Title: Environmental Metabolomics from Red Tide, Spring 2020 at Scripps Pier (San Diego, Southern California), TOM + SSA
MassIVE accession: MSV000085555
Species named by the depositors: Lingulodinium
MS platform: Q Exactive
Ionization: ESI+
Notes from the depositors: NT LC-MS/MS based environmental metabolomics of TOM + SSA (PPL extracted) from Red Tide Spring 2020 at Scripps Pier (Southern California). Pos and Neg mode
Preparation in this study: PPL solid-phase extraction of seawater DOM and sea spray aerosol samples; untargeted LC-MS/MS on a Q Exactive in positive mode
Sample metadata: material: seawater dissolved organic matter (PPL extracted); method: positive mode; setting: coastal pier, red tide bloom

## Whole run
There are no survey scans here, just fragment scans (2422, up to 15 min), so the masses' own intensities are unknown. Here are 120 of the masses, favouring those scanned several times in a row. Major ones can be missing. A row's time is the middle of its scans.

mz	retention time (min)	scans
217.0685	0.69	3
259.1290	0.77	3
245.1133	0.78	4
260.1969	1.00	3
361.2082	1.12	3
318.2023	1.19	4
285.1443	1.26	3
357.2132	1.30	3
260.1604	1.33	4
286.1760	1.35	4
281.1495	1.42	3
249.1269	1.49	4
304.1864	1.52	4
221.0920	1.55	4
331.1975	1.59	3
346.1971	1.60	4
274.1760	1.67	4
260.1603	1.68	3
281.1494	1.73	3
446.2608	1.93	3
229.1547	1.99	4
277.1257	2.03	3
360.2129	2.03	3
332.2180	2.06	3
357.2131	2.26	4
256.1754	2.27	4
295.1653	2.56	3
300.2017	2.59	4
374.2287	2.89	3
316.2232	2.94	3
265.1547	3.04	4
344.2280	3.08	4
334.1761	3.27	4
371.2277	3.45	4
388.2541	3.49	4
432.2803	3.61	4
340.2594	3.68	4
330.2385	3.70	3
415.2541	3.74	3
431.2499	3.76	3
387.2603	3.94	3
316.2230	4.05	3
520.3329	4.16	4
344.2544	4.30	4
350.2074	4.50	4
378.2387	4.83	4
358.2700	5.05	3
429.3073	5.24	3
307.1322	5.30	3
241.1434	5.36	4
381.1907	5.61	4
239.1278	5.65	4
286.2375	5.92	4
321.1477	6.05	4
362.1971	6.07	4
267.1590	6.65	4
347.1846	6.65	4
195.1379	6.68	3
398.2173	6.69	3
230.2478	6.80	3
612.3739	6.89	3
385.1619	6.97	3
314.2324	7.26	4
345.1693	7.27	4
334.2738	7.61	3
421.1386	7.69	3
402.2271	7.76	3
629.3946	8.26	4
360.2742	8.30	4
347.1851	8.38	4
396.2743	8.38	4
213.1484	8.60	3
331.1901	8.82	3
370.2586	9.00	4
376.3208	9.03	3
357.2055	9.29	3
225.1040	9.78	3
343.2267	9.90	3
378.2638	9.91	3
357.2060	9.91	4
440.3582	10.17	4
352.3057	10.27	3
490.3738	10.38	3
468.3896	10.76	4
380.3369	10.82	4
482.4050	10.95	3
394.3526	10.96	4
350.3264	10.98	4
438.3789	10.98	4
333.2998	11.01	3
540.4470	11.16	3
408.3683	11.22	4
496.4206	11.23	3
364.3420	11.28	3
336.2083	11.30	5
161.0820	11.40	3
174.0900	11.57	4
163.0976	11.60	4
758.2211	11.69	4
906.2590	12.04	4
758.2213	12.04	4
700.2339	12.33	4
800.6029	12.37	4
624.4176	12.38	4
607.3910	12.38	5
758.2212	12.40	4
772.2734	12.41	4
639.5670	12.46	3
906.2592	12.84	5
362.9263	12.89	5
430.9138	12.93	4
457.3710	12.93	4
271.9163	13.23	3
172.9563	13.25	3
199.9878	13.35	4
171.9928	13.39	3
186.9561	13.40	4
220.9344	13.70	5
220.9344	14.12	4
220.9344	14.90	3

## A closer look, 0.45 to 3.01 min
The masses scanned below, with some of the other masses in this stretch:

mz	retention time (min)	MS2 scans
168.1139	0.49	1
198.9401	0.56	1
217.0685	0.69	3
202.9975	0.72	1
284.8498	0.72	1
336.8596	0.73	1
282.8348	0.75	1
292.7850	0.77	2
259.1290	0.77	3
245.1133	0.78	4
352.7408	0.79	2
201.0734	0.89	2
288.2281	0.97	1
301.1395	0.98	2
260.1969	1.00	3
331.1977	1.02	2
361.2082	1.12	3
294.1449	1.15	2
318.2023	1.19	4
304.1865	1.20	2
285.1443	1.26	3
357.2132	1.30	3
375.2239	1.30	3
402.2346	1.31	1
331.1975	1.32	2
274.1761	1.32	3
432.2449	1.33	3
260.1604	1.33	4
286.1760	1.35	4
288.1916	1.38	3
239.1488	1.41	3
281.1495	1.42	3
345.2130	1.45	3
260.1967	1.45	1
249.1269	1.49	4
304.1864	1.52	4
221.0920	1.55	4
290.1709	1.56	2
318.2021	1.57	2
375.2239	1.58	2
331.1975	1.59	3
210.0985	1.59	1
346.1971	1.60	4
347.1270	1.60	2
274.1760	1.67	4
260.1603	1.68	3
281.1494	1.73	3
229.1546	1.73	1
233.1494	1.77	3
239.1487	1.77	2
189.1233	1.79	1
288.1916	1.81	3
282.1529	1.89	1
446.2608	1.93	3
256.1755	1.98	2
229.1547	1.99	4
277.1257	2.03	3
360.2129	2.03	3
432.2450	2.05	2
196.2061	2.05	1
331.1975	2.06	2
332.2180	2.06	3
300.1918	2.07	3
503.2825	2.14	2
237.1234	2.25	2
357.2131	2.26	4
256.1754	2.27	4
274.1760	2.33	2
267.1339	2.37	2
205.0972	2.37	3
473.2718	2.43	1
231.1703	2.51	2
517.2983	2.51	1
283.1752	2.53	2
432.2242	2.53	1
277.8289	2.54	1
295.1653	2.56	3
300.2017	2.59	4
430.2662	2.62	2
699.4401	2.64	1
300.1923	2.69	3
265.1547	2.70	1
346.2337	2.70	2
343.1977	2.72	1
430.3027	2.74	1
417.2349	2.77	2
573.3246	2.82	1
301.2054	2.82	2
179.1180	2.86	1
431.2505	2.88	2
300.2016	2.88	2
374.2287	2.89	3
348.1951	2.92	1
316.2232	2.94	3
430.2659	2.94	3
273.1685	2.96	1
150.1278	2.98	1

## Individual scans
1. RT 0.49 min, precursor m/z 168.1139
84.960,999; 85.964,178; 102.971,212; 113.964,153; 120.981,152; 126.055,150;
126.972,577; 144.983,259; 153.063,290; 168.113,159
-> Unassigned.

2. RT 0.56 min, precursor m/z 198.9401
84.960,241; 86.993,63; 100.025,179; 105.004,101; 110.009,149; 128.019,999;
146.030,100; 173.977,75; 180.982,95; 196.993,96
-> Reads as inorganic or metal-containing ion. This scan alone may not settle the call. Estimated probability 0.78.

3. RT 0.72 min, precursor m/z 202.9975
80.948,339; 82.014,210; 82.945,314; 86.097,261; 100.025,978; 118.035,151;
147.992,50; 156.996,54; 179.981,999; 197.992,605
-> Likely magnesium adduct ion: MgC4H7N2O4S+. Estimated probability 0.50.

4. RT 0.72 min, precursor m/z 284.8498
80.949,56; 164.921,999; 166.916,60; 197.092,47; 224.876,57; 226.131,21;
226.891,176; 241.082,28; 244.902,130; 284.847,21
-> Reads as inorganic or metal-containing ion. Estimated probability 0.80.

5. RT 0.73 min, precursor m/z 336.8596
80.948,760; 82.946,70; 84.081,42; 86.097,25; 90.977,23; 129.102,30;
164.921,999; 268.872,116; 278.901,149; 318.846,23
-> Reads as inorganic or metal-containing ion. Estimated probability 0.80.

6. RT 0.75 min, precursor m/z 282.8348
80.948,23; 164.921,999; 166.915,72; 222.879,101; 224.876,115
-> Reads as inorganic or metal-containing ion. Estimated probability 0.80.

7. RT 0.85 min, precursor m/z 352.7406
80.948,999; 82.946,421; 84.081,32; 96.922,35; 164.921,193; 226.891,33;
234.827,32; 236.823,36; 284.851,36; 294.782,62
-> Reads as inorganic or metal-containing ion. Estimated probability 0.80.

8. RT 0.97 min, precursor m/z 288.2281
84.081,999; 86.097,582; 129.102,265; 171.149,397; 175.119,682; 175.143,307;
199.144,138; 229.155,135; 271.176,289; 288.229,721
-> Neutral losses: C3H9N to 229.155. Fragments with one fitting formula: 171.149 C9H19N2O+, 129.102 C6H13N2O+, 86.097 C5H12N+, 84.081 C5H10N+.

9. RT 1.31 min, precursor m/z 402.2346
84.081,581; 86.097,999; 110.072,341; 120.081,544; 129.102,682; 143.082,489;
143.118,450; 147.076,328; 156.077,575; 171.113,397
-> Ion C17H32N5O6+, likely [M+H]+ of C17H31N5O6; structure open. Estimated probability 0.82. Class: Polypeptides.

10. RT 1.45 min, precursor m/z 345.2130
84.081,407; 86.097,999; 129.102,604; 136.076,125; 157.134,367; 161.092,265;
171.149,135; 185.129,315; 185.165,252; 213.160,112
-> Ion C15H29N4O5+, likely [M+H]+ of C15H28N4O5; structure open. Estimated probability 0.86.

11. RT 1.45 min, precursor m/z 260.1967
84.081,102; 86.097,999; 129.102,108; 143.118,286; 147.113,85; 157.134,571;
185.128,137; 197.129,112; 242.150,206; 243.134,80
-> Ion C12H26N3O3+, likely [M+H]+ of C12H25N3O3; structure open. Estimated probability 0.94. Class: Carboxylic acids and derivatives.
Candidates for C12H25N3O3 [M+H]+, with the chance of each:
  leucyllysine, CC(C)CC(N)C(=O)NC(CCCCN)C(=O)O (13%)
  isoleucyl-lysine, CCC(C)C(N)C(=O)NC(CCCCN)C(=O)O (4%)
  other (83%)

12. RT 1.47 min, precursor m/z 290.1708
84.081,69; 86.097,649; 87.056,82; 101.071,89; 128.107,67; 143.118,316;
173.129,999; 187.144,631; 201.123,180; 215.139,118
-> Ion C12H24N3O5+, likely [M+H]+ of C12H23N3O5; structure open. Estimated probability 1.00.

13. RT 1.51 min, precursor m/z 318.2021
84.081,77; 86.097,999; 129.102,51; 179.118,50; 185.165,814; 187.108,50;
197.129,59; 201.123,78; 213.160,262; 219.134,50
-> Tentatively Ile-Ser-Val, CCC(C)C(N)C(=O)NC(CO)C(=O)NC(C(=O)O)C(C)C or a related isomer (C14H27N3O5, [M+H]+). Estimated probability 0.51. Class: Polypeptides.

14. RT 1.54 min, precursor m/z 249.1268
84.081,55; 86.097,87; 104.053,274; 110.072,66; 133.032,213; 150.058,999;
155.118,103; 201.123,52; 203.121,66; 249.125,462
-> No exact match. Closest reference: Met-C4:0, CCCC(=O)NC(CCSC)C(=O)O ([M+H]+ 220.1002), shifted by +29.0265 (+CH3N). Ion C10H21N2O3S+, neutral C10H20N2O3S. The link is tentative.

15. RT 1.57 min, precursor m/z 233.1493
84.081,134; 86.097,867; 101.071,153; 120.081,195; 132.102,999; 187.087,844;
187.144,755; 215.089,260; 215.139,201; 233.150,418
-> Ion C10H21N2O4+, likely [M+H]+ of C10H20N2O4; structure open. Estimated probability 0.98. Class: Carboxylic acids and derivatives.
Candidates for C10H20N2O4 [M+H]+, with the chance of each:
  Threonylleucine, CC(C)CC(NC(=O)C(N)C(C)O)C(=O)O (6%)
  Thr-Ile, CCC(C)C(NC(=O)C(N)C(C)O)C(=O)O (4%)
  other (90%)

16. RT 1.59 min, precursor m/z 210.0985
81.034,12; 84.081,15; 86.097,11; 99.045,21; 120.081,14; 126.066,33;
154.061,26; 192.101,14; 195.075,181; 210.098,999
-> Ion C8H12N5O2+, likely [M+H]+ of C8H11N5O2; structure open. Estimated probability 0.93. Class: Imidazopyrimidines.
Candidates for C8H11N5O2 [M+H]+, with the chance of each:
  8-hydroxy-6-imino-1,3,9-trimethylpurin-2-one, Cn1c(=N)c2nc(O)n(C)c2n(C)c1=O (8%)
  2-amino-6-methoxy-7,9-dimethylpurin-8-one, COc1nc(N)nc2c1n(C)c(=O)n2C (6%)
  8-Aminocaffeine, Cn1c(=O)c2c(nc(N)n2C)n(C)c1=O (4%)
  Cn1c(=O)c2c(nc(O)n2C)n(C)c1=N (in silico) (3%)
  other (79%)

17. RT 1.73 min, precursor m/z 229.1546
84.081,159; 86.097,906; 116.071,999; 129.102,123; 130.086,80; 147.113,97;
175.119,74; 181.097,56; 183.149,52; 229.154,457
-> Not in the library, but it fragments like Leu-Glu (CC(C)CC(N)C(=O)NC(CCC(=O)O)C(=O)O) offset by -31.9898 = -O2. Formula C11H20N2O3, [M+H]+. The formula is firmer than the structure.

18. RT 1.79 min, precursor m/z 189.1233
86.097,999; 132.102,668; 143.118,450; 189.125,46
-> Ion C8H17N2O3+, likely [M+H]+ of C8H16N2O3; structure open. Estimated probability 0.98. Class: Carboxylic acids and derivatives.
Candidates for C8H16N2O3 [M+H]+, with the chance of each:
  Gly-Ile, CCC(C)C(NC(=O)CN)C(=O)O (16%)
  Gly-Leu, CC(C)CC(NC(=O)CN)C(=O)O (12%)
  other (72%)

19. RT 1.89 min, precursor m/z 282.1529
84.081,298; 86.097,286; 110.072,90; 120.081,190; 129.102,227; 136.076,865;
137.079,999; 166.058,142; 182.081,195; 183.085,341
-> Fragments with one fitting formula: 136.076 C8H10NO+, 129.102 C6H13N2O+, 120.081 C8H10N+, 86.097 C5H12N+, 84.081 C5H10N+.

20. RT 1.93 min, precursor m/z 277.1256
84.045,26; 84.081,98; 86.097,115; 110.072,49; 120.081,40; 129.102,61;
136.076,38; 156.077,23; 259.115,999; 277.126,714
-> Neutral losses: H2O to 259.115. Fragments with one fitting formula: 129.102 C6H13N2O+. Formula candidates: C8H17N6O5+, score 0.14.

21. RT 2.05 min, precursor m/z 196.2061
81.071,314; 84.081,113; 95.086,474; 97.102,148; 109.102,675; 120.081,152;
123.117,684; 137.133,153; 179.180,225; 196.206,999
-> Ion C13H26N+, likely [M+H]+ of C13H25N; structure open. Estimated probability 0.93.

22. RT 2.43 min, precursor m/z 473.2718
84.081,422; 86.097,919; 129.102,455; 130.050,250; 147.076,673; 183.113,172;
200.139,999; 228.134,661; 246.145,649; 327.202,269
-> Ion C20H37N6O7+, likely [M+H]+ of C20H36N6O7; structure open. Estimated probability 0.99. Class: Polypeptides.

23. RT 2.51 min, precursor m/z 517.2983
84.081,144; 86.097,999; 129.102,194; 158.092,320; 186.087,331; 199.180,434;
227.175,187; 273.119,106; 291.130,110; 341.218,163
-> Ion C22H41N6O8+, likely [M+H]+ of C22H40N6O8; structure open. Estimated probability 0.94.

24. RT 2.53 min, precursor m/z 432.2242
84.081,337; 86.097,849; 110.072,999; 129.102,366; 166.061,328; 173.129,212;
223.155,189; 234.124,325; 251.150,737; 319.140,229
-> Best ion formula, uncertain: C21H30N5O5+. Estimated probability 0.74.

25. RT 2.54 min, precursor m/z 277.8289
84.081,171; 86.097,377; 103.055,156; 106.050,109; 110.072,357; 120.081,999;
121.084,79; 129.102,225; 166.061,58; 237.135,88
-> No annotation.

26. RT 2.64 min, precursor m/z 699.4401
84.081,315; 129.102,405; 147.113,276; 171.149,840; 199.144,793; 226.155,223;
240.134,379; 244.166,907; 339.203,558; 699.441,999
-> Ion C32H59N8O9+, likely [M+H]+ of C32H58N8O9; structure open. Estimated probability 0.82.

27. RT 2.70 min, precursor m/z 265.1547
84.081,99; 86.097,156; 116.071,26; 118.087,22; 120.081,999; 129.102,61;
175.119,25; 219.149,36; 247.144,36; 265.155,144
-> [M+H]+ of C14H20N2O3: Phenylalanylvaline, CC(C)C(NC(=O)C(N)Cc1ccccc1)C(=O)O, or an isomer much like it. Estimated probability 0.90. Class: Carboxylic acids and derivatives.

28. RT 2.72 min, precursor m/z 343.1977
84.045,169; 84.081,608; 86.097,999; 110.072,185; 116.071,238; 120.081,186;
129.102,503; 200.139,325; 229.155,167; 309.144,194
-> Ion C15H27N4O5+, likely [M+H]+ of C15H26N4O5; structure open. Estimated probability 0.98.

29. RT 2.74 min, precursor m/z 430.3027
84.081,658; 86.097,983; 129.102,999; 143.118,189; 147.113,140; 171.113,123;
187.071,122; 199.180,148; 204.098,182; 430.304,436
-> Ion C20H40N5O5+, likely [M+H]+ of C20H39N5O5; structure open. Estimated probability 0.95.

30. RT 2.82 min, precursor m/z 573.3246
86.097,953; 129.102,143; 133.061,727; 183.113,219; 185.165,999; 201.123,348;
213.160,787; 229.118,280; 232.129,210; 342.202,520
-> Ion C25H45N6O9+, likely [M+H]+ of C25H44N6O9; structure open. Estimated probability 1.00. Class: Carboxylic acids and derivatives.

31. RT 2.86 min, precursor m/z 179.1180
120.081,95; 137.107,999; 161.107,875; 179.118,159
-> Composition C10H15N2O+; not identified further. Estimated probability 1.00. Class: Benzene and substituted derivatives.

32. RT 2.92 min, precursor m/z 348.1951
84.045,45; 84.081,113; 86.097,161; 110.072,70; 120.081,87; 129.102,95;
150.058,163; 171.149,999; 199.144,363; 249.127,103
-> Ion C15H30N3O4S+, likely [M+H]+ of C15H29N3O4S; structure open. Estimated probability 0.98.
Candidates for C15H29N3O4S [M+H]+, with the chance of each:
  Val-Val-Met, CSCCC(NC(=O)C(NC(=O)C(N)C(C)C)C(C)C)C(=O)O (49%)
  other (51%)

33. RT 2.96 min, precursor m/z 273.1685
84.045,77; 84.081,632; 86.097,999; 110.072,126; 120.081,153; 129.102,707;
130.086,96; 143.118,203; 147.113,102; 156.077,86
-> Fragments with one fitting formula: 143.118 C7H15N2O+, 129.102 C6H13N2O+, 120.081 C8H10N+, 86.097 C5H12N+, 84.081 C5H10N+.

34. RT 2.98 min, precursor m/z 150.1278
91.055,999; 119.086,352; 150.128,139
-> Neutral losses: CH5N to 119.086, C3H9N to 91.055. Composition C10H16N+; not identified further. Estimated probability 1.00. Class: Benzene and substituted derivatives.

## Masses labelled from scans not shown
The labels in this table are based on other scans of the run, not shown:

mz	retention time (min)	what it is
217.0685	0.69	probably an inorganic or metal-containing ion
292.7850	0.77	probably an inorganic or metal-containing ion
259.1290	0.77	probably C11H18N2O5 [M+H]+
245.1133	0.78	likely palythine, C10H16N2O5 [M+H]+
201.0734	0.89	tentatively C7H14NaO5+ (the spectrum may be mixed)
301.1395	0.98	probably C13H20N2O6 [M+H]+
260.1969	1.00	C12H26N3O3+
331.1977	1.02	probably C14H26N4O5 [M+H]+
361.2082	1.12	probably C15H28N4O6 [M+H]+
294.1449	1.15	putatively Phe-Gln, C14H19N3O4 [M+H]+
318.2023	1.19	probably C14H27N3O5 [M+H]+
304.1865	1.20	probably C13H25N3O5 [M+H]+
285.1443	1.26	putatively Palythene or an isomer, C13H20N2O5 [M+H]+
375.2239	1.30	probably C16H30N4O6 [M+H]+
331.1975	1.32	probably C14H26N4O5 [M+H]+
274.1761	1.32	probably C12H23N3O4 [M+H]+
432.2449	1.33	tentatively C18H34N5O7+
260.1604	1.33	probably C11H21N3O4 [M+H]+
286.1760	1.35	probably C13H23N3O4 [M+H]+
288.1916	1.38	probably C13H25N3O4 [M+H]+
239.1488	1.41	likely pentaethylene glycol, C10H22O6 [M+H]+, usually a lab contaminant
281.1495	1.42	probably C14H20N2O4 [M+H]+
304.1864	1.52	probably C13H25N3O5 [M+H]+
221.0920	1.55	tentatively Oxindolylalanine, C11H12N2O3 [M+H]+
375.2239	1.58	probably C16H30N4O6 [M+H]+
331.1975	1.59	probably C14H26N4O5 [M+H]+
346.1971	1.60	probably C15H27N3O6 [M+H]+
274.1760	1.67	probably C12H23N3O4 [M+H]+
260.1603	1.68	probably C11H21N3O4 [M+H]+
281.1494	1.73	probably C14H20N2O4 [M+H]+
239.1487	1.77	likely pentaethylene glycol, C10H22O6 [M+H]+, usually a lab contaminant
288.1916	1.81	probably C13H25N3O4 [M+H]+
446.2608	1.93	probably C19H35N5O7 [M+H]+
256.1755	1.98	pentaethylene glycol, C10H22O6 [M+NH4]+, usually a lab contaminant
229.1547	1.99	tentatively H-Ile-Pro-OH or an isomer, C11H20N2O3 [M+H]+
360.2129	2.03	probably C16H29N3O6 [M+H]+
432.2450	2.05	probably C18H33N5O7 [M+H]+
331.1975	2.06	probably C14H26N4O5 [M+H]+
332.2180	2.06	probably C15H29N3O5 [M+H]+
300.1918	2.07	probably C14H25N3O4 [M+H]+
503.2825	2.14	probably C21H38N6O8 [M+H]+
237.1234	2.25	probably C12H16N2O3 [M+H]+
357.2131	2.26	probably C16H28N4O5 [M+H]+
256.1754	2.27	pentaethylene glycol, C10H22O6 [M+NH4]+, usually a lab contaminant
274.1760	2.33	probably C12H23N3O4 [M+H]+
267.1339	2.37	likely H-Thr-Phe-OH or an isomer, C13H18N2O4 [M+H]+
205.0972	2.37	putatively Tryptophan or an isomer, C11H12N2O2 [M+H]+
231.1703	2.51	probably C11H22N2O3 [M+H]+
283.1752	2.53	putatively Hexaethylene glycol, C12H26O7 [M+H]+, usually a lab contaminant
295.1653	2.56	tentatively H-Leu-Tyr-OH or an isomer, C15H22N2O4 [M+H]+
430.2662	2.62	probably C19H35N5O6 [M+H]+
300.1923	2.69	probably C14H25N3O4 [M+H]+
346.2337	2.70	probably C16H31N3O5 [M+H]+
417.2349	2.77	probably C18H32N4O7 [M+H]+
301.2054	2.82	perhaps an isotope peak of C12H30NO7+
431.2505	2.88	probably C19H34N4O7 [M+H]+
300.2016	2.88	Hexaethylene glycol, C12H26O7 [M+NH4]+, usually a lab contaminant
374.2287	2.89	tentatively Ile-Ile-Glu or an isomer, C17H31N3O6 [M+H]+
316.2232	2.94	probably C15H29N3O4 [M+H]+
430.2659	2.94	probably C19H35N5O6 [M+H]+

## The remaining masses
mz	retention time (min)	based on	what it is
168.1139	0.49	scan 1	unassigned
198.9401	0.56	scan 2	probably an inorganic or metal-containing ion
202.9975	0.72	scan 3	probably a magnesium adduct ion
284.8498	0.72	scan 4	probably an inorganic or metal-containing ion
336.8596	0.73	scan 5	probably an inorganic or metal-containing ion
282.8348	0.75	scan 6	probably an inorganic or metal-containing ion
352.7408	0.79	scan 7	probably an inorganic or metal-containing ion
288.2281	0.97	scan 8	unassigned
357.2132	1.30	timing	probably [M+H-H2O]+ of the molecule that gives 375.2239 (C16H30N4O6)
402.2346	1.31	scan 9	probably C17H31N5O6 [M+H]+
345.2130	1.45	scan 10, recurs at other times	probably C15H28N4O5 [M+H]+ (perhaps background, or a peak's tail)
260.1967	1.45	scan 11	probably C12H25N3O3 [M+H]+
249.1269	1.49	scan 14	probably C10H20N2O3S [M+H]+
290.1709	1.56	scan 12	probably C12H23N3O5 [M+H]+
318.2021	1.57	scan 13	tentatively Ile-Ser-Val or an isomer, C14H27N3O5 [M+H]+
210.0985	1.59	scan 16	probably C8H11N5O2 [M+H]+
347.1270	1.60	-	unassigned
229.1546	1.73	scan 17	probably C11H20N2O3 [M+H]+
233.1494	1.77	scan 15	probably C10H20N2O4 [M+H]+
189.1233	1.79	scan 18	probably C8H16N2O3 [M+H]+
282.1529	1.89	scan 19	unassigned
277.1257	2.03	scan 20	unassigned
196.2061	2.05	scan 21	probably C13H25N [M+H]+
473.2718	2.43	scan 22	probably C20H36N6O7 [M+H]+
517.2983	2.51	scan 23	probably C22H40N6O8 [M+H]+
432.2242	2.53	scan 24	tentatively C21H30N5O5+
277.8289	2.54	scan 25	unassigned
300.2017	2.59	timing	probably [M+NH4]+ of the molecule that gives 283.1752 (putatively Hexaethylene glycol), usually a lab contaminant
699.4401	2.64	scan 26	probably C32H58N8O9 [M+H]+
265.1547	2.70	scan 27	Phenylalanylvaline or an isomer, C14H20N2O3 [M+H]+
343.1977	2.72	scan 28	probably C15H26N4O5 [M+H]+
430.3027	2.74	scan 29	probably C20H39N5O5 [M+H]+
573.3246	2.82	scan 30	probably C25H44N6O9 [M+H]+
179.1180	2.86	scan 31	C10H15N2O+
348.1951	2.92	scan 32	probably C15H29N3O4S [M+H]+
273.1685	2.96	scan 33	unassigned
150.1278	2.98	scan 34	C10H16N+

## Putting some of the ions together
- At 1.30 min, 2 masses probably come from one molecule, C16H30N4O6: 375.2239 [M+H]+ and 357.2132 [M+H-H2O]+.
- At 2.53 min, 2 masses probably come from one molecule, putatively Hexaethylene glycol (C12H26O7), usually a lab contaminant: 283.1752 [M+H]+ and 300.2017 [M+NH4]+.